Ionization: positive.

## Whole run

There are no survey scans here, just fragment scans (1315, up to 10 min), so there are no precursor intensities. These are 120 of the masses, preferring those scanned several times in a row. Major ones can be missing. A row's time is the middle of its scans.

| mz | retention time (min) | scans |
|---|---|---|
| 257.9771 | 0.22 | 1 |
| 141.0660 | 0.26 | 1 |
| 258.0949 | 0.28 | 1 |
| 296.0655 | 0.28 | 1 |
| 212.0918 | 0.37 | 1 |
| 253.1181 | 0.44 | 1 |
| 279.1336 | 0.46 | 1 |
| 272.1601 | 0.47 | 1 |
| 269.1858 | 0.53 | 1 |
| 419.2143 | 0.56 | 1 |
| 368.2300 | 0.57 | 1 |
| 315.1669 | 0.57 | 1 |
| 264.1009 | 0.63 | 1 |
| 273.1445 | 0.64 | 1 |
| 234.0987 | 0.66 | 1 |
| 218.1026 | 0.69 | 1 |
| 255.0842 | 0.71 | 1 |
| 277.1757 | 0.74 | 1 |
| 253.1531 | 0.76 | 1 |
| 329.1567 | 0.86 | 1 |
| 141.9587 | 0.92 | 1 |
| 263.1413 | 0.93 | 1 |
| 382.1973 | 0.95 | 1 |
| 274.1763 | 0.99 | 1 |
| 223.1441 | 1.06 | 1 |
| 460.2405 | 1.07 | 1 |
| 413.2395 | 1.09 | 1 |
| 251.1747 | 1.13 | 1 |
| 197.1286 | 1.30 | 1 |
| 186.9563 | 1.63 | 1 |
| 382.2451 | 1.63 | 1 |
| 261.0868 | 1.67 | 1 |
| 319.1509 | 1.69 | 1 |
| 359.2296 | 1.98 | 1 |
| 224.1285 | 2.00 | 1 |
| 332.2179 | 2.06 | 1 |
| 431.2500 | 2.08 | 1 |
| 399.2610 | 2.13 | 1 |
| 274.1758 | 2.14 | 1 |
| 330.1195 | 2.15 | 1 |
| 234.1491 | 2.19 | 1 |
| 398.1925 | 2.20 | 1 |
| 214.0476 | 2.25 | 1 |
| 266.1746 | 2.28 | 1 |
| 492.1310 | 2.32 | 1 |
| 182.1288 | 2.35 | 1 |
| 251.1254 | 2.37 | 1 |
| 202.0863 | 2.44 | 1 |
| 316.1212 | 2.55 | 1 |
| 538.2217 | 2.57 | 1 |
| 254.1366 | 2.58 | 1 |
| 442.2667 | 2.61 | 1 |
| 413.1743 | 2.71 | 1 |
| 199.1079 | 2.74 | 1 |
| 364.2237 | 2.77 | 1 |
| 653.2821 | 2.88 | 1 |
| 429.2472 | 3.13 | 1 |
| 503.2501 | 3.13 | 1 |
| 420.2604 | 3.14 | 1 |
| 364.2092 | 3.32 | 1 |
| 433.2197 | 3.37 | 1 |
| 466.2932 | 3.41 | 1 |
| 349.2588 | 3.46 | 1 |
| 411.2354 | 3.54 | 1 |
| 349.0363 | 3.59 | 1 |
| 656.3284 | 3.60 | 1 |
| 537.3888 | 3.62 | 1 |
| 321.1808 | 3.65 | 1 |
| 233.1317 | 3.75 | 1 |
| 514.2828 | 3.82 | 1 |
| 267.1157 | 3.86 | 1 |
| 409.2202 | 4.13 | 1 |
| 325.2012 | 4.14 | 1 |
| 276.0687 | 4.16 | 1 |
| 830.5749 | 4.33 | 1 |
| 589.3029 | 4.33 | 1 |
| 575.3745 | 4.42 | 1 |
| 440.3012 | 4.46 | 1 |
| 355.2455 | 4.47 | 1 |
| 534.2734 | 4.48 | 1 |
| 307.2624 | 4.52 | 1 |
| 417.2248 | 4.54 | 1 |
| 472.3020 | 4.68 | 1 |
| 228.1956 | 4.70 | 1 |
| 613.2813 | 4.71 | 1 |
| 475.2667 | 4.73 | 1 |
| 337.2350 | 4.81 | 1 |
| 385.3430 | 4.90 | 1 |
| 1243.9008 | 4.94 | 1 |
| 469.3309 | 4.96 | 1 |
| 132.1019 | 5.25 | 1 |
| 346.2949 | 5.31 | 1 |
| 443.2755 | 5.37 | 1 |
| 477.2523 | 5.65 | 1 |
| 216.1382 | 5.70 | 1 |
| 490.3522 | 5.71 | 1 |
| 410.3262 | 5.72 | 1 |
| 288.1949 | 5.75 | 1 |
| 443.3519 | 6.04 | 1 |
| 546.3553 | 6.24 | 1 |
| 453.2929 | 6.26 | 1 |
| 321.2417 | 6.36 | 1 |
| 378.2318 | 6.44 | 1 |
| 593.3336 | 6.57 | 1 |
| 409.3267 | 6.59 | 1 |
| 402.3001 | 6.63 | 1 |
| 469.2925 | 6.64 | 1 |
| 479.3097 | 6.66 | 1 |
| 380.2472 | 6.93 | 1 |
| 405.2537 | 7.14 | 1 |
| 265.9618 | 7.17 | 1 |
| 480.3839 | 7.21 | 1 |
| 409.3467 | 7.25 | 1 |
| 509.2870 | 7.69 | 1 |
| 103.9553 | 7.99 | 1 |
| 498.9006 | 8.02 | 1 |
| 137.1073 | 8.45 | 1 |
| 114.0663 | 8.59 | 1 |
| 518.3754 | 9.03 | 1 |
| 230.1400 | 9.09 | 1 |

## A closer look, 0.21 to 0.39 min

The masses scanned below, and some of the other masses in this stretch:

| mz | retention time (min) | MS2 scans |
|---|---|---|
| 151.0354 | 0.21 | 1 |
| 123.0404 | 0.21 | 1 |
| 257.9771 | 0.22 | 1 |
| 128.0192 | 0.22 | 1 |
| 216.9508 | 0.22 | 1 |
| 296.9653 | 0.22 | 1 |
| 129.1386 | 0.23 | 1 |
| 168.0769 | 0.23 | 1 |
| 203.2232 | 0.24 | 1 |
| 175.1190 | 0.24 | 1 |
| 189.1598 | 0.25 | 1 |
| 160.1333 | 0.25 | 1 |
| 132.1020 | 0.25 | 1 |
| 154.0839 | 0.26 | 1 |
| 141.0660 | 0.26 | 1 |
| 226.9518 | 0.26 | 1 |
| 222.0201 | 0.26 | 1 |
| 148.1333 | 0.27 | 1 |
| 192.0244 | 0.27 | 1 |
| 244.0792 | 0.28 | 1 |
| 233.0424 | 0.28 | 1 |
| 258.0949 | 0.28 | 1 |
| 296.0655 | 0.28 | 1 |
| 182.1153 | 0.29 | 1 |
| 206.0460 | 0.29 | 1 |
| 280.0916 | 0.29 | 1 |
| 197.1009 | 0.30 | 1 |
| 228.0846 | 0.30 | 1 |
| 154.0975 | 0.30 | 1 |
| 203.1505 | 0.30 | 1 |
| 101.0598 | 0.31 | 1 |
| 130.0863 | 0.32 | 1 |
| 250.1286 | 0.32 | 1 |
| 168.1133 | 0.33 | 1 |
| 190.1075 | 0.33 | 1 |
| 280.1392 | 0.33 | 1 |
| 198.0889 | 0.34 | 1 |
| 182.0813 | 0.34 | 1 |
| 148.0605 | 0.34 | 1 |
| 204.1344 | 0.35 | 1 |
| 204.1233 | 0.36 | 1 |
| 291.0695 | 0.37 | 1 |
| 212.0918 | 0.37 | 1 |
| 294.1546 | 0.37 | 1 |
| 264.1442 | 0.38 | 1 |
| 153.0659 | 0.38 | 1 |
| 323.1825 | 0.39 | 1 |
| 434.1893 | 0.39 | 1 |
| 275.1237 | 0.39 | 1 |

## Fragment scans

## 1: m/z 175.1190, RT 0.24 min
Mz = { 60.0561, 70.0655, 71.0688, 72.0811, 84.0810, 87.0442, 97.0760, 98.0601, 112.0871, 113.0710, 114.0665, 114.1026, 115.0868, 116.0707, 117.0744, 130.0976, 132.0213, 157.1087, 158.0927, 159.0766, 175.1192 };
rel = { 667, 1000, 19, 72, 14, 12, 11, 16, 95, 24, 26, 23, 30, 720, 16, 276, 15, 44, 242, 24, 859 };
Neutral formula C6H14N4O2 ([M+H]+); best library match Arginine, SMILES C(N)(CCCNC(=N)N)C(=O)O.
Peak formulas, by exact mass:
70.0655 C4H8N+ (loss of C2H7N3O2)
72.0811 C4H10N+ (loss of C2H5N3O2)
112.0871 C5H10N3+ (loss of CH5NO2)
113.0710 C5H9N2O+ (loss of CH6N2O)
114.1026 C5H12N3+ (loss of CH3NO2)
115.0868 C5H11N2O+ (loss of CH4N2O)
116.0707 C5H10NO2+ (loss of CH5N3)
130.0976 C5H12N3O+ (loss of CH3NO)
157.1087 C6H13N4O+ (loss of H2O)
158.0927 C6H12N3O2+ (loss of NH3)
175.1192 C6H15N4O2+ (precursor)

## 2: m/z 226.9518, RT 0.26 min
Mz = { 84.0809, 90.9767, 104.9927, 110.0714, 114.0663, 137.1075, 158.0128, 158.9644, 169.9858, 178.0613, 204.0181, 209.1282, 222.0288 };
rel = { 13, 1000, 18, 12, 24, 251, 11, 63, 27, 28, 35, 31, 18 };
Reads as salt cluster ion. Estimated probability 0.97.

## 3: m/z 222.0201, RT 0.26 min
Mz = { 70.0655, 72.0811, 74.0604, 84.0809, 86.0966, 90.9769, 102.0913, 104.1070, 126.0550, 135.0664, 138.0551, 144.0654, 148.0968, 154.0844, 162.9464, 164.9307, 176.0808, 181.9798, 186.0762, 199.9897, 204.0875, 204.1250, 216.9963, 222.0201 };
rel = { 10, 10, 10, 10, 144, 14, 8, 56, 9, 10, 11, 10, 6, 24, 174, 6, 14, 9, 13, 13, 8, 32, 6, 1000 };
Tentative composition C5H13KNO4S+. The call may need more than this one scan. Estimated probability 0.63.
Candidates for C5H13NO4S [M+K]+, with the chance of each:
choline sulfate, C[N+](C)(C)CCOS(=O)(=O)[O-]: 39%
none of these: 61%
Peak formulas, by exact mass:
70.0655 C4H8N+
72.0811 C4H10N+ (loss of CH3KO4S)
74.0604 C3H8NO+ (loss of C2H5KO3S)
84.0809 C5H10N+
86.0966 C5H12N+ (loss of HKO4S)
102.0913 C5H12NO+ (loss of HKO3S)
162.9464 C2H4KO4S+ (loss of C3H9N)
222.0201 C5H13KNO4S+ (precursor)

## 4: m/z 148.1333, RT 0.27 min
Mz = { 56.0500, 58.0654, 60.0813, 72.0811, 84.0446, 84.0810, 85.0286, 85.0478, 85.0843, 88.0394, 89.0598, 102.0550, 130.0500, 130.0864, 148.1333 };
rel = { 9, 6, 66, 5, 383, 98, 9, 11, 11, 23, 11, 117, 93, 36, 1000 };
Ion formula C7H18NO2+; adduct and structure open. Possibly formed in the source.

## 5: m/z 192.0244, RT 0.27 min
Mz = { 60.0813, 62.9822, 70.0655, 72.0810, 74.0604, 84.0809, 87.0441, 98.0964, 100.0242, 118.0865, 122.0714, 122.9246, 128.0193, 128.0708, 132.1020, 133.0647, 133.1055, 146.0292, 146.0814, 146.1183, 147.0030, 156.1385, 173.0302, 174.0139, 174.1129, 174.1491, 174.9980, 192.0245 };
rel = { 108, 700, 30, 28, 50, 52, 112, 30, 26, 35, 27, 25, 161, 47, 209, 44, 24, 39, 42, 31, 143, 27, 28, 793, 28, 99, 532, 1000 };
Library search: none. No confident formula. Losses from the precursor: NH3 to 174.9980, H2O to 174.0139, CH3NO to 147.0030, C5H7NO3 to 62.9822.

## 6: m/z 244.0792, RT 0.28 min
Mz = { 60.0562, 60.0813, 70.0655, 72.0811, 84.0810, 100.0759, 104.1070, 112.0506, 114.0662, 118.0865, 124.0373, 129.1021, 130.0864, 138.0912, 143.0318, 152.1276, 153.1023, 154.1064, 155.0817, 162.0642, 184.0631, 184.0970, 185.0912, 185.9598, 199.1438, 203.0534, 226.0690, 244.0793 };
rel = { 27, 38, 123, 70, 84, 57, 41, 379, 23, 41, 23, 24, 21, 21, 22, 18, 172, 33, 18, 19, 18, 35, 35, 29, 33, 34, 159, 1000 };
C8H15NNaO6+; most likely C8H15NO6 as [M+Na]+. No structure assigned. Estimated probability 0.94. Likely class: Organooxygen compounds.
Candidates for C8H15NO6 [M+Na]+, with the chance of each:
N-acetylglucosamine, CC(=O)NC1C(O)OC(CO)C(O)C1O: 46%
N-Acetyl-D-Mannosamine, CC(=O)NC(C=O)C(O)C(O)C(O)CO: 7%
CN(C=O)C1C(O)OC(CO)C(O)C1O: 7%
none of these: 40%
Peak formulas, by exact mass:
60.0813 C3H10N+ (loss of C5H5NaO6)
70.0655 C4H8N+ (loss of C4H7NaO6)
72.0811 C4H10N+ (loss of C4H5NaO6)
84.0810 C5H10N+ (loss of C3H5NaO6)
100.0759 C5H10NO+ (loss of C3H5NaO5)
104.1070 C5H14NO+ (loss of C3HNaO5)
118.0865 C5H12NO2+ (loss of C3H3NaO4)
124.0373 C4H7NNaO2+ (loss of C4H8O4)
130.0864 C6H12NO2+ (loss of C2H3NaO4)
143.0318 C4H8NaO4+ (loss of C4H7NO2)
203.0534 C6H12NaO6+ (loss of C2H3N)
226.0690 C8H13NNaO5+ (loss of H2O)
244.0793 C8H15NNaO6+ (precursor)

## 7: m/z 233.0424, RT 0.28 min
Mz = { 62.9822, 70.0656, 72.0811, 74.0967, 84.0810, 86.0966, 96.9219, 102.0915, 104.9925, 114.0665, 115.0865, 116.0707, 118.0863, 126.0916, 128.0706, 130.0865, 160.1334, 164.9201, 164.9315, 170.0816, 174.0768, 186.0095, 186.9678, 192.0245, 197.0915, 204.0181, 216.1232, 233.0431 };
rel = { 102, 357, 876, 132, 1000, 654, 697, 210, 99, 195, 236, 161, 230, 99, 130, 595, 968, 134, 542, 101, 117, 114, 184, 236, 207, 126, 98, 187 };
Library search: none. No confident formula. Small ions: 116.0707 C5H10NO2+, 84.0810 C5H10N+, 72.0811 C4H10N+, 70.0656 C4H8N+. Often a marker: 84.0810 (lysine or pipecolate immonium), 70.0656 (proline immonium); isomers are possible.

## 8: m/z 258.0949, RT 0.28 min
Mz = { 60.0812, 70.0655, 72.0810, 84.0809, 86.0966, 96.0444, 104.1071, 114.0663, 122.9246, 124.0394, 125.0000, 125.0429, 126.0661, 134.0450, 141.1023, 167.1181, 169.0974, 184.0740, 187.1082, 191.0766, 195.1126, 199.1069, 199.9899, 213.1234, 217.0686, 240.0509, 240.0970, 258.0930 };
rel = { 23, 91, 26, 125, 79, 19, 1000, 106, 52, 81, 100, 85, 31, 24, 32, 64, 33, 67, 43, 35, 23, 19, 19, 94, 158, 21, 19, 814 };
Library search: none. Candidate ion formulas, none certain: C15H16NOS+, score 0.63. If right, neutral C15H15NOS, [M+H]+. Assuming C15H16NOS+: fragments: 217.0686 C13H13OS+, 125.0429 C7H9S+, 84.0809 C5H10N+, 70.0655 C4H8N+.

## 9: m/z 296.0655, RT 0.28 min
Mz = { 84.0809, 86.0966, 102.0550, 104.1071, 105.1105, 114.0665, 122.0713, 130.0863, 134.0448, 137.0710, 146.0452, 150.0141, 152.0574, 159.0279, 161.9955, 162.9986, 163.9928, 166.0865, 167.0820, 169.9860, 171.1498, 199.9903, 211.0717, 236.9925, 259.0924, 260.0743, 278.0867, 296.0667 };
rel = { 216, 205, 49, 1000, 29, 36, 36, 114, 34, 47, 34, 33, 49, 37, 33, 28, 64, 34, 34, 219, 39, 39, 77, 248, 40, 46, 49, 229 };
Likely Glycero-3-phosphocholine, C[N+](C)(C)CCOP(=O)([O-])OCC(O)CO (C8H20NO6P, [M+K]+). Estimated probability 0.87. Likely class: Glycerophospholipids.
Candidates for C8H20NO6P [M+K]+, with the chance of each:
Glycero-3-phosphocholine, C[N+](C)(C)CCOP(=O)([O-])OCC(O)CO: 87%
none of these: 13%
Peak formulas, by exact mass:
84.0809 C5H10N+
86.0966 C5H12N+
102.0550 C4H8NO2+
104.1071 C5H14NO+ choline
130.0863 C6H12NO2+
236.9925 C5H11KO6P+ (loss of C3H9N)
296.0667 C8H20KNO6P+ (precursor)

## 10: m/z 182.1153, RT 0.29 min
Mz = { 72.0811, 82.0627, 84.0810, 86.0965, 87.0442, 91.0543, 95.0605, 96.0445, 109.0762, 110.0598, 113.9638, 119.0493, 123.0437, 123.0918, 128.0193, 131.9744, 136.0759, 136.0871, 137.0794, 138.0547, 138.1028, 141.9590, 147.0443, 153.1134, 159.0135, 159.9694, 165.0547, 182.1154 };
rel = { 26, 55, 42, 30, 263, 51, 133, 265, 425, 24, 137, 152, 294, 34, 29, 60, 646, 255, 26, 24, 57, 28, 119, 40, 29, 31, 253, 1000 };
Tentative composition C8H17NNaO2+. This scan alone may not settle the call.

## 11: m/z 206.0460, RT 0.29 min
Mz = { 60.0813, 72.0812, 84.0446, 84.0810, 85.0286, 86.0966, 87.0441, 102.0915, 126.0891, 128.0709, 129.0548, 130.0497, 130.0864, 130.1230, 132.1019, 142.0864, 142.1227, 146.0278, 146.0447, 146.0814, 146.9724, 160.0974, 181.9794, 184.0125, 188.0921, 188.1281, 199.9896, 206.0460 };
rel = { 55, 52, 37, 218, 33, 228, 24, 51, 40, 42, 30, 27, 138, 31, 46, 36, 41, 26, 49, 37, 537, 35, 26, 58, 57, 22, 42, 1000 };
[M+Na]+ of C5H13NO4S; best candidate, uncertain: choline sulfate, C[N+](C)(C)CCOS(=O)(=O)[O-]. The call may need more than this one scan. Estimated probability 0.56.
Candidates for C5H13NO4S [M+Na]+, with the chance of each:
choline sulfate, C[N+](C)(C)CCOS(=O)(=O)[O-]: 56%
none of these: 44%
Peak formulas, by exact mass:
60.0813 C3H10N+ (loss of C2H3NaO4S)
72.0812 C4H10N+ (loss of CH3NaO4S)
84.0446 C4H6NO+
84.0810 C5H10N+
85.0286 C4H5O2+
86.0966 C5H12N+ (loss of HNaO4S)
87.0441 C4H7O2+
102.0915 C5H12NO+ (loss of HNaO3S)
126.0891 C5H13NNaO+ (loss of SO3)
130.0497 C5H8NO3+
146.0278 C5H8NO2S+
146.9724 C2H4NaO4S+ (loss of C3H9N)
206.0460 C5H13NNaO4S+ (precursor)

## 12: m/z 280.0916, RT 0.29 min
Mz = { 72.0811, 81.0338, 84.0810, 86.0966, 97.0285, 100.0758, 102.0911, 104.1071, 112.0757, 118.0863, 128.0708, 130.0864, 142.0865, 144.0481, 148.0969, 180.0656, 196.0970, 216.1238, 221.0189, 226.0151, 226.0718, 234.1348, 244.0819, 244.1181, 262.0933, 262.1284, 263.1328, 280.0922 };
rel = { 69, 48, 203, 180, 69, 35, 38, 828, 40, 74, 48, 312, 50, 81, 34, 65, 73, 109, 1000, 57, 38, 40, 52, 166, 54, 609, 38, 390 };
Comes out with scan 9, and the two masses fit one molecule, C8H20NO6P, as [M+K]+ there and [M+Na]+ here. Likely Glycero-3-phosphocholine, C[N+](C)(C)CCOP(=O)([O-])OCC(O)CO (C8H20NO6P, [M+Na]+). Estimated probability 0.80. Likely class: Glycerophospholipids.
Candidates for C8H20NO6P [M+Na]+, with the chance of each:
Glycero-3-phosphocholine, C[N+](C)(C)CCOP(=O)([O-])OCC(O)CO: 80%
none of these: 20%
Peak formulas, by exact mass:
72.0811 C4H10N+
81.0338 C5H5O+
84.0810 C5H10N+
86.0966 C5H12N+ (loss of C3H8NaO6P)
97.0285 C5H5O2+
104.1071 C5H14NO+ choline
118.0863 C5H12NO2+ (loss of C3H8NaO4P)
128.0708 C6H10NO2+
130.0864 C6H12NO2+
142.0865 C7H12NO2+
221.0189 C5H11NaO6P+ (loss of C3H9N)
280.0922 C8H20NNaO6P+ (precursor)

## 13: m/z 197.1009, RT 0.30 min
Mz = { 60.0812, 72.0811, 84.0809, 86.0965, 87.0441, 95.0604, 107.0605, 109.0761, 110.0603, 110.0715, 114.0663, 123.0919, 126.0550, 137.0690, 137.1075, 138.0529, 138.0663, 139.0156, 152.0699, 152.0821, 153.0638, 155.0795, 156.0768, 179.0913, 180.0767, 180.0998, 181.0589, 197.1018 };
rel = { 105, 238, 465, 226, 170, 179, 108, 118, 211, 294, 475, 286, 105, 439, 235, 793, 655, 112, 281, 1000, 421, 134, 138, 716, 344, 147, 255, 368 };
Elutes with scan 1, and together they fit one molecule, C6H14N4O2, as [M+H]+ there and [M+Na]+ here. So this ion is probably C6H14N4NaO2+.
Peak formulas, by exact mass:
60.0812 C3H10N+ (loss of C3H4N3NaO2)
72.0811 C4H10N+ (loss of C2H4N3NaO2)
84.0809 C5H10N+ (loss of CH4N3NaO2)
86.0965 C5H12N+ (loss of CH2N3NaO2)
87.0441 C4H7O2+ (loss of C2H7N4Na)
95.0604 C5H7N2+
107.0605 C6H7N2+
109.0761 C6H9N2+
110.0715 C5H8N3+
114.0663 C4H8N3O+ (loss of C2H6NNaO)
137.0690 C5H10N2NaO+ (loss of CH4N2O)
138.0529 C5H9NNaO2+ (loss of CH5N3)
138.0663 C6H8N3O+
153.0638 C5H10N2NaO2+ (loss of CH4N2)
155.0795 C5H12N2NaO2+ (loss of CH2N2)
156.0768 C6H10N3O2+
179.0913 C6H12N4NaO+ (loss of H2O)
197.1018 C6H14N4NaO2+ (precursor)

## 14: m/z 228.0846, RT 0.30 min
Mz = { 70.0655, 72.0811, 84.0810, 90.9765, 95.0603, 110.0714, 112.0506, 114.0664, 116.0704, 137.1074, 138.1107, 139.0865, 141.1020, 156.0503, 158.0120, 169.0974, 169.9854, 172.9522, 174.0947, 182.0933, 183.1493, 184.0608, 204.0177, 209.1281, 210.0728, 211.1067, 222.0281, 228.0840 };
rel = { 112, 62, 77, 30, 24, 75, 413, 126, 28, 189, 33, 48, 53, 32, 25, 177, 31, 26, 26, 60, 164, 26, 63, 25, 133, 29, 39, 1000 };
Ion formula C8H15NNaO5+; adduct and structure open. This ion alone may not settle the call.

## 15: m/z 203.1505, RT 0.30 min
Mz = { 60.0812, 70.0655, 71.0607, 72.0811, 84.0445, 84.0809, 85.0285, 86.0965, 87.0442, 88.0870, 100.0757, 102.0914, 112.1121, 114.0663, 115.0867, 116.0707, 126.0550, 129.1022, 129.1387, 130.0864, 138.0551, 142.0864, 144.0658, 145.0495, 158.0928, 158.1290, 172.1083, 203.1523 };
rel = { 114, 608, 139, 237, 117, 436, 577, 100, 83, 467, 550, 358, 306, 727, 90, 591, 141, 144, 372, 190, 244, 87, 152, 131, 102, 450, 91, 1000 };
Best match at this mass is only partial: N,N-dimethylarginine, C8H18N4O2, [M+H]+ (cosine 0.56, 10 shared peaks). Candidate ion formulas, none certain: C8H19N4O2+, score 0.14. Losses from the precursor: CH5N to 172.1083, CH3NO to 158.1290, C2H7N to 158.0928. Small ions: 129.1387 C7H17N2+, 116.0707 C5H10NO2+, 115.0867 C5H11N2O+, 112.1121 C7H14N+, 88.0870 C3H10N3+, 86.0965 C5H12N+, 84.0809 C5H10N+, 84.0445 C4H6NO+, 72.0811 C4H10N+, 71.0607 C3H7N2+, 70.0655 C4H8N+, 60.0812 C3H10N+. Often a marker: 84.0809 (lysine or pipecolate immonium), 84.0445 (glutamate or glutamine fragment), 70.0655 (proline immonium); isomers are possible.

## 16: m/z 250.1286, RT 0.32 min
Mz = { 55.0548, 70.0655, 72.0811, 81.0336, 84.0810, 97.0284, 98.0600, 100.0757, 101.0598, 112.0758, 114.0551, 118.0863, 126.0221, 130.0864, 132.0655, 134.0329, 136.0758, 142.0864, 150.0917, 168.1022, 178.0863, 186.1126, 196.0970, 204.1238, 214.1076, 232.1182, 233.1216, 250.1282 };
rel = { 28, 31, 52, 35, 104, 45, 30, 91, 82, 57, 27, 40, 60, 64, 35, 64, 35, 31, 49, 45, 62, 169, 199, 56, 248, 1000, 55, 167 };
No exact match. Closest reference: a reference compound, CC(CO)NC(C=O)C(O)C(O)C(O)CO ([M+H]+ 238.1285), shifted by +12.0000 (+C). Formula C10H19NO6, [M+H]+. Treat the relationship as a lead only.
Peak formulas, by exact mass:
70.0655 C4H8N+ (loss of C6H12O6)
84.0810 C5H10N+ (loss of C5H10O6)
97.0284 C5H5O2+
98.0600 C5H8NO+ (loss of C5H12O5)
100.0757 C5H10NO+ (loss of C5H10O5)
112.0758 C6H10NO+ (loss of C4H10O5)
114.0551 C5H8NO2+ (loss of C5H12O4)
118.0863 C5H12NO2+ (loss of C5H8O4)
130.0864 C6H12NO2+ (loss of C4H8O4)
136.0758 C8H10NO+
142.0864 C7H12NO2+ (loss of C3H8O4)
150.0917 C9H12NO+
168.1022 C9H14NO2+
178.0863 C10H12NO2+
186.1126 C9H16NO3+ (loss of CH2O2 + H2O)
196.0970 C10H14NO3+ (loss of 3 H2O)
214.1076 C10H16NO4+ (loss of 2 H2O)
232.1182 C10H18NO5+ (loss of H2O)
250.1282 C10H20NO6+ (precursor)

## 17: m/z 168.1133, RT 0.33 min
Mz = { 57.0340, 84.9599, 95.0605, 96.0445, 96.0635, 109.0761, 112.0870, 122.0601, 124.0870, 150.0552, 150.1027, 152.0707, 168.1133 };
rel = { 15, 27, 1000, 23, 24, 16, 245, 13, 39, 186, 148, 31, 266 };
C8H13N3O, [M+H]+, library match (level 2). SMILES N(CCc1c[nH]cn1)C(=O)CC.
Peak formulas, by exact mass:
57.0340 C3H5O+ (loss of C5H9N3)
95.0605 C5H7N2+ (loss of C3H7NO)
96.0445 C5H6NO+ (loss of C3H8N2)
109.0761 C6H9N2+ (loss of C2H5NO)
112.0870 C5H10N3+ (loss of C3H4O)
122.0601 C7H8NO+ (loss of CH6N2)
124.0870 C6H10N3+ (loss of C2H4O)
150.1027 C8H12N3+ (loss of H2O)
168.1133 C8H14N3O+ (precursor)

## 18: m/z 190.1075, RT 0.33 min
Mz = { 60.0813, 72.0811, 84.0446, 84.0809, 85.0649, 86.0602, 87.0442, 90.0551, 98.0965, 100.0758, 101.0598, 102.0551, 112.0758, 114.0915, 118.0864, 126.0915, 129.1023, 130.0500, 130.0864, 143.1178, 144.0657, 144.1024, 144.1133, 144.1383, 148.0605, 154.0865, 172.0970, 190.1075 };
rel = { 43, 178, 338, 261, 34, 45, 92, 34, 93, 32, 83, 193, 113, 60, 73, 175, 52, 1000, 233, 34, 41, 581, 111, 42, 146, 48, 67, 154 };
Ion formula C8H16NO4+; adduct and structure open. Estimated probability 1.00. Likely class: Carboxylic acids and derivatives.
Peak formulas, by exact mass:
60.0813 C3H10N+ (loss of C5H6O4)
72.0811 C4H10N+ (loss of C4H6O4)
84.0446 C4H6NO+ (loss of C4H10O3)
84.0809 C5H10N+ (loss of C3H6O4)
86.0602 C4H8NO+ (loss of C4H8O3)
87.0442 C4H7O2+ (loss of C4H9NO2)
98.0965 C6H12N+ (loss of C2H4O4)
101.0598 C5H9O2+ (loss of C3H7NO2)
102.0551 C4H8NO2+ (loss of C4H8O2)
112.0758 C6H10NO+ (loss of C2H6O3)
114.0915 C6H12NO+ (loss of C2H4O3)
118.0864 C5H12NO2+ (loss of C3H4O2)
126.0915 C7H12NO+ (loss of CH2O2 + H2O)
130.0500 C5H8NO3+ (loss of C3H8O)
130.0864 C6H12NO2+ (loss of C2H4O2)
144.0657 C6H10NO3+ (loss of C2H6O)
144.1024 C7H14NO2+ (loss of CH2O2)
148.0605 C5H10NO4+ (loss of C3H6)
154.0865 C8H12NO2+ (loss of 2 H2O)
172.0970 C8H14NO3+ (loss of H2O)
190.1075 C8H16NO4+ (precursor)

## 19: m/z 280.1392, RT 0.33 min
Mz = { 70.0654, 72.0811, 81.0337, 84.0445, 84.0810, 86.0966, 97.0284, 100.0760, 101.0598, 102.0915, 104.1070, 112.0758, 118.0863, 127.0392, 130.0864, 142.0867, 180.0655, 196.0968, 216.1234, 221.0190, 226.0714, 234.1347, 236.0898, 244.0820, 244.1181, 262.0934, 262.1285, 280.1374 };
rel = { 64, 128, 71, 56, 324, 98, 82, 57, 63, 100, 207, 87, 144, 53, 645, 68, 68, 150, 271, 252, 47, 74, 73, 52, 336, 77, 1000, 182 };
C11H22NO7+; most likely C11H21NO7 as [M+H]+. No structure assigned. Estimated probability 0.95.
Candidates for C11H21NO7 [M+H]+, with the chance of each:
O=C(O)CCCCNCC(=O)C(O)C(O)C(O)CO: 8%
CC(C)C(NC(C=O)C(O)C(O)C(O)CO)C(=O)O: 5%
CC(C)C(NCC(=O)C(O)C(O)C(O)CO)C(=O)O: 3%
none of these: 84%
Peak formulas, by exact mass:
70.0654 C4H8N+
72.0811 C4H10N+
81.0337 C5H5O+
84.0445 C4H6NO+ (loss of C7H16O6)
84.0810 C5H10N+ (loss of C6H12O7)
86.0966 C5H12N+ (loss of C6H10O7)
97.0284 C5H5O2+
100.0760 C5H10NO+ (loss of C6H12O6)
101.0598 C5H9O2+ (loss of C6H13NO5)
102.0915 C5H12NO+ (loss of C6H10O6)
104.1070 C5H14NO+ (loss of C6H8O6)
112.0758 C6H10NO+ (loss of C5H12O6)
118.0863 C5H12NO2+ (loss of C6H10O5)
127.0392 C6H7O3+
130.0864 C6H12NO2+ (loss of C5H10O5)
142.0867 C7H12NO2+ (loss of C4H10O5)
180.0655 C9H10NO3+
196.0968 C10H14NO3+
216.1234 C10H18NO4+ (loss of CH2O2 + H2O)
234.1347 C10H20NO5+ (loss of CH2O2)
244.1181 C11H18NO5+ (loss of 2 H2O)
262.1285 C11H20NO6+ (loss of H2O)
280.1374 C11H22NO7+ (precursor)

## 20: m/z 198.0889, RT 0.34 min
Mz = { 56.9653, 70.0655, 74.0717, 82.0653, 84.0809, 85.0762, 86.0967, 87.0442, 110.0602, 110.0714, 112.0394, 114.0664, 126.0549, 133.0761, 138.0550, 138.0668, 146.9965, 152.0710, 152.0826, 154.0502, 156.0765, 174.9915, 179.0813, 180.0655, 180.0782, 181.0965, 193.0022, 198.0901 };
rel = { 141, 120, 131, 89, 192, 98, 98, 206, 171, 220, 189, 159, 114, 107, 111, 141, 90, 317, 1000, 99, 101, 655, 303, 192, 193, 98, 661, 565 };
Ion formula C6H17NO4P+; adduct and structure open. This scan alone may not settle the call.

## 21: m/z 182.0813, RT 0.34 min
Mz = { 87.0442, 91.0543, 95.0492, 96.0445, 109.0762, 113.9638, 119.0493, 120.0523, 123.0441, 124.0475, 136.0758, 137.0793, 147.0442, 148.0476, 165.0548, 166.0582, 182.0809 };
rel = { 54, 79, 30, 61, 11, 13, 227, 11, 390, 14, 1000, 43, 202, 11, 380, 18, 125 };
[M+H]+ of Tyrosine (C9H11NO3); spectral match. NC(Cc1ccc(O)cc1)C(=O)O. Belongs to Carboxylic acids and derivatives.
Peak formulas, by exact mass:
91.0543 C7H7+ (loss of C2H5NO3)
95.0492 C6H7O+ (loss of C3H5NO2)
119.0493 C8H7O+ (loss of CH5NO2)
123.0441 C7H7O2+ (loss of C2H5NO)
136.0758 C8H10NO+ (loss of CH2O2)
147.0442 C9H7O2+ (loss of H2O + NH3)
165.0548 C9H9O3+ (loss of NH3)
182.0809 C9H12NO3+ (precursor)

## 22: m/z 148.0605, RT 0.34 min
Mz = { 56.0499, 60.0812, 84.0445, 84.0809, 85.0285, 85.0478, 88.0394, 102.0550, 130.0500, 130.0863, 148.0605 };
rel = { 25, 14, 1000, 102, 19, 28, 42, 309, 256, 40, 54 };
Neutral formula C5H9NO4 ([M+H]+); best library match glutamic acid, SMILES NC(CCC(=O)O)C(=O)O. Class: Organic acids and derivatives / Carboxylic acids and derivatives.
Peak formulas, by exact mass:
56.0499 C3H6N+ (loss of C2H4O4)
84.0445 C4H6NO+ (loss of CH2O2 + H2O)
85.0285 C4H5O2+ (loss of CH5NO2)
102.0550 C4H8NO2+ (loss of CH2O2)
130.0500 C5H8NO3+ (loss of H2O)
148.0605 C5H10NO4+ (precursor)

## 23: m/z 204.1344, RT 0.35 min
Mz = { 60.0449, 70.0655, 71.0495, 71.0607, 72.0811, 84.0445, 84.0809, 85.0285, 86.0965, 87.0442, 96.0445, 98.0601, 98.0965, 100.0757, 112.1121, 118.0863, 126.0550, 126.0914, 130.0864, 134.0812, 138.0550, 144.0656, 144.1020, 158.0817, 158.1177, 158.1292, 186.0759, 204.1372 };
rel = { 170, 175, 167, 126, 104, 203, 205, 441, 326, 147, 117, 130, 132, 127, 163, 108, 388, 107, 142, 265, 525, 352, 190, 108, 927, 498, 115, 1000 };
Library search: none. No confident formula. Losses from the precursor: CH2O2 to 158.1292. Small ions: 158.0817 C7H12NO3+, 144.0656 C6H10NO3+, 134.0812 C5H12NO3+, 118.0863 C5H12NO2+, 112.1121 C7H14N+, 98.0965 C6H12N+, 87.0442 C4H7O2+, 86.0965 C5H12N+, 85.0285 C4H5O2+, 84.0809 C5H10N+, 84.0445 C4H6NO+, 72.0811 C4H10N+, 71.0607 C3H7N2+, 71.0495 C4H7O+, 70.0655 C4H8N+, 60.0449 C2H6NO+. Often a marker: 86.0965 (leucine or isoleucine immonium), 84.0809 (lysine or pipecolate immonium), 84.0445 (glutamate or glutamine fragment); isomers are possible.

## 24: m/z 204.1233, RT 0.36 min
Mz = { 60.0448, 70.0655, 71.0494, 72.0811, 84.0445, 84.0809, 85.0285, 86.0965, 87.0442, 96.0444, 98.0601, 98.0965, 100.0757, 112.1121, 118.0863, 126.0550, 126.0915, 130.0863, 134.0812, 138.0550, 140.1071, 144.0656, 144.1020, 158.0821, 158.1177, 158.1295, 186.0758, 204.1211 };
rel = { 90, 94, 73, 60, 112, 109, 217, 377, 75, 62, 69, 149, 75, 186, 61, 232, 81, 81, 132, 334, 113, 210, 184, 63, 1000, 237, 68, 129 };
Ion formula C9H18NO4+; adduct and structure open. Estimated probability 1.00. Likely class: Carboxylic acids and derivatives.
Peak formulas, by exact mass:
60.0448 C2H6NO+ (loss of C7H12O3)
70.0655 C4H8N+ (loss of C5H10O4)
71.0494 C4H7O+ (loss of C5H11NO3)
72.0811 C4H10N+ (loss of C5H8O4)
84.0445 C4H6NO+ (loss of C5H12O3)
84.0809 C5H10N+ (loss of C4H8O4)
85.0285 C4H5O2+ (loss of C5H13NO2)
86.0965 C5H12N+ (loss of C4H6O4)
87.0442 C4H7O2+ (loss of C5H11NO2)
96.0444 C5H6NO+
98.0601 C5H8NO+ (loss of C4H10O3)
98.0965 C6H12N+ (loss of C3H6O4)
100.0757 C5H10NO+ (loss of C4H8O3)
112.1121 C7H14N+ (loss of C2H4O4)
118.0863 C5H12NO2+ (loss of C4H6O2)
126.0550 C6H8NO2+
126.0915 C7H12NO+ (loss of C2H6O3)
130.0863 C6H12NO2+ (loss of C3H6O2)
134.0812 C5H12NO3+ (loss of C4H6O)
138.0550 C7H8NO2+
140.1071 C8H14NO+ (loss of CH2O2 + H2O)
144.0656 C6H10NO3+ (loss of C3H8O)
144.1020 C7H14NO2+ (loss of C2H4O2)
158.0821 C7H12NO3+ (loss of C2H6O)
158.1177 C8H16NO2+ (loss of CH2O2)
204.1211 C9H18NO4+ (precursor)

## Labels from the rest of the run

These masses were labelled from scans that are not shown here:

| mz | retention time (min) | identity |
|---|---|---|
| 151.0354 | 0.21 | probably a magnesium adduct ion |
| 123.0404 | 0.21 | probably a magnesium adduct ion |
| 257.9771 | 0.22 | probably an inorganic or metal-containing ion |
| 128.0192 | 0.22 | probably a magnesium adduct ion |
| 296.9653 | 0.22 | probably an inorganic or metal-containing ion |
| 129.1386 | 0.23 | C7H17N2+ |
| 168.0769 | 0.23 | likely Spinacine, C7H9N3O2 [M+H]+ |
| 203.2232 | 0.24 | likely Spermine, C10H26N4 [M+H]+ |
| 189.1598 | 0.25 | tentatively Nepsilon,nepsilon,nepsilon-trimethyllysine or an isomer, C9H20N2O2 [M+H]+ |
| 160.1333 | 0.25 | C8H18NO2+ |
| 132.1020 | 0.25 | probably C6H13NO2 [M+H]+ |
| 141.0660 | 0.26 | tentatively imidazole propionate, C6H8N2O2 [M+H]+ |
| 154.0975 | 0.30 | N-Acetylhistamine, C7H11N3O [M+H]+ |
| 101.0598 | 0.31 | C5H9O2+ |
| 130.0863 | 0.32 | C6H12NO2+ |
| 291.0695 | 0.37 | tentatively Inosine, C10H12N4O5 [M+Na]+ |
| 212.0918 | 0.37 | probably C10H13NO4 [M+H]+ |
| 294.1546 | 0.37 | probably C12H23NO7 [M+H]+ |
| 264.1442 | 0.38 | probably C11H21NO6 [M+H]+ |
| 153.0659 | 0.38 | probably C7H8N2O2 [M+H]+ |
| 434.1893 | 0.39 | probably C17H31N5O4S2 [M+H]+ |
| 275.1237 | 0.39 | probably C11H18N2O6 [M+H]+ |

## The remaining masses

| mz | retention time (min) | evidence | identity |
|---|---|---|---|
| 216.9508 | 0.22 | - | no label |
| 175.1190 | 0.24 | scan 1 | putatively Arginine, C6H14N4O2 [M+H]+ |
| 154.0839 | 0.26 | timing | probably [M+Na]+ of the molecule that gives 132.1020 (C6H13NO2) |
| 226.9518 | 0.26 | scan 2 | probably a salt cluster ion |
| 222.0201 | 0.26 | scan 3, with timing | probably [M+K]+ of the molecule that gives 206.0460 (tentatively choline sulfate) |
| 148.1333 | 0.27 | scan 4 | probably C7H18NO2+ |
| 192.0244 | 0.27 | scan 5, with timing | probably [M+2Na-H]+ of the molecule that gives 148.0605 (putatively glutamic acid) |
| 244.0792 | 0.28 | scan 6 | probably C8H15NO6 [M+Na]+ |
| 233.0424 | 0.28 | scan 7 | no label |
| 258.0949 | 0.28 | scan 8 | no label |
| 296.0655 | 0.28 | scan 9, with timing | probably [M+K]+ of the molecule that gives 280.0916 (likely Glycero-3-phosphocholine) |
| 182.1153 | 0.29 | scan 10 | tentatively C8H17NNaO2+ |
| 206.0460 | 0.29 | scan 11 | tentatively choline sulfate, C5H13NO4S [M+Na]+ |
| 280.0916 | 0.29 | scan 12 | likely Glycero-3-phosphocholine, C8H20NO6P [M+Na]+ |
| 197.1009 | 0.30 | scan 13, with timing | probably [M+Na]+ of the molecule that gives 175.1190 (putatively Arginine) |
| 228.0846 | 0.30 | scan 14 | probably C8H15NNaO5+ |
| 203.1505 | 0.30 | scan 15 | no label |
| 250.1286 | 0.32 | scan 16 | probably C10H19NO6 [M+H]+ |
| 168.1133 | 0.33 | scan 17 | putatively CCC(=O)NCCc1c[nH]cn1, C8H13N3O [M+H]+ |
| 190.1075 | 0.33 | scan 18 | C8H16NO4+ |
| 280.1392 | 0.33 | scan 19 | probably C11H21NO7 [M+H]+ |
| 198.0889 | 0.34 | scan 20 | probably C6H17NO4P+ |
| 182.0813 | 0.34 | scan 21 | putatively Tyrosine, C9H11NO3 [M+H]+ |
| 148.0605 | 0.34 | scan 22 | putatively glutamic acid, C5H9NO4 [M+H]+ |
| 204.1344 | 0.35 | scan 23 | no label |
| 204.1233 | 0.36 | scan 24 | C9H18NO4+ |
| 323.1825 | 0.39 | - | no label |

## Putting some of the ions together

- At 0.24 min, 2 masses probably come from one molecule, putatively Arginine (C6H14N4O2): 175.1190 [M+H]+ and 197.1009 [M+Na]+.
- At 0.25 min, 2 masses probably come from one molecule, C6H13NO2: 132.1020 [M+H]+ and 154.0839 [M+Na]+.
- At 0.29 min, 2 masses probably come from one molecule, tentatively choline sulfate (C5H13NO4S): 206.0460 [M+Na]+ and 222.0201 [M+K]+.
- At 0.29 min, 2 masses probably come from one molecule, likely Glycero-3-phosphocholine (C8H20NO6P): 280.0916 [M+Na]+ and 296.0655 [M+K]+.
- At 0.34 min, 2 masses probably come from one molecule, putatively glutamic acid (C5H9NO4): 148.0605 [M+H]+ and 192.0244 [M+2Na-H]+.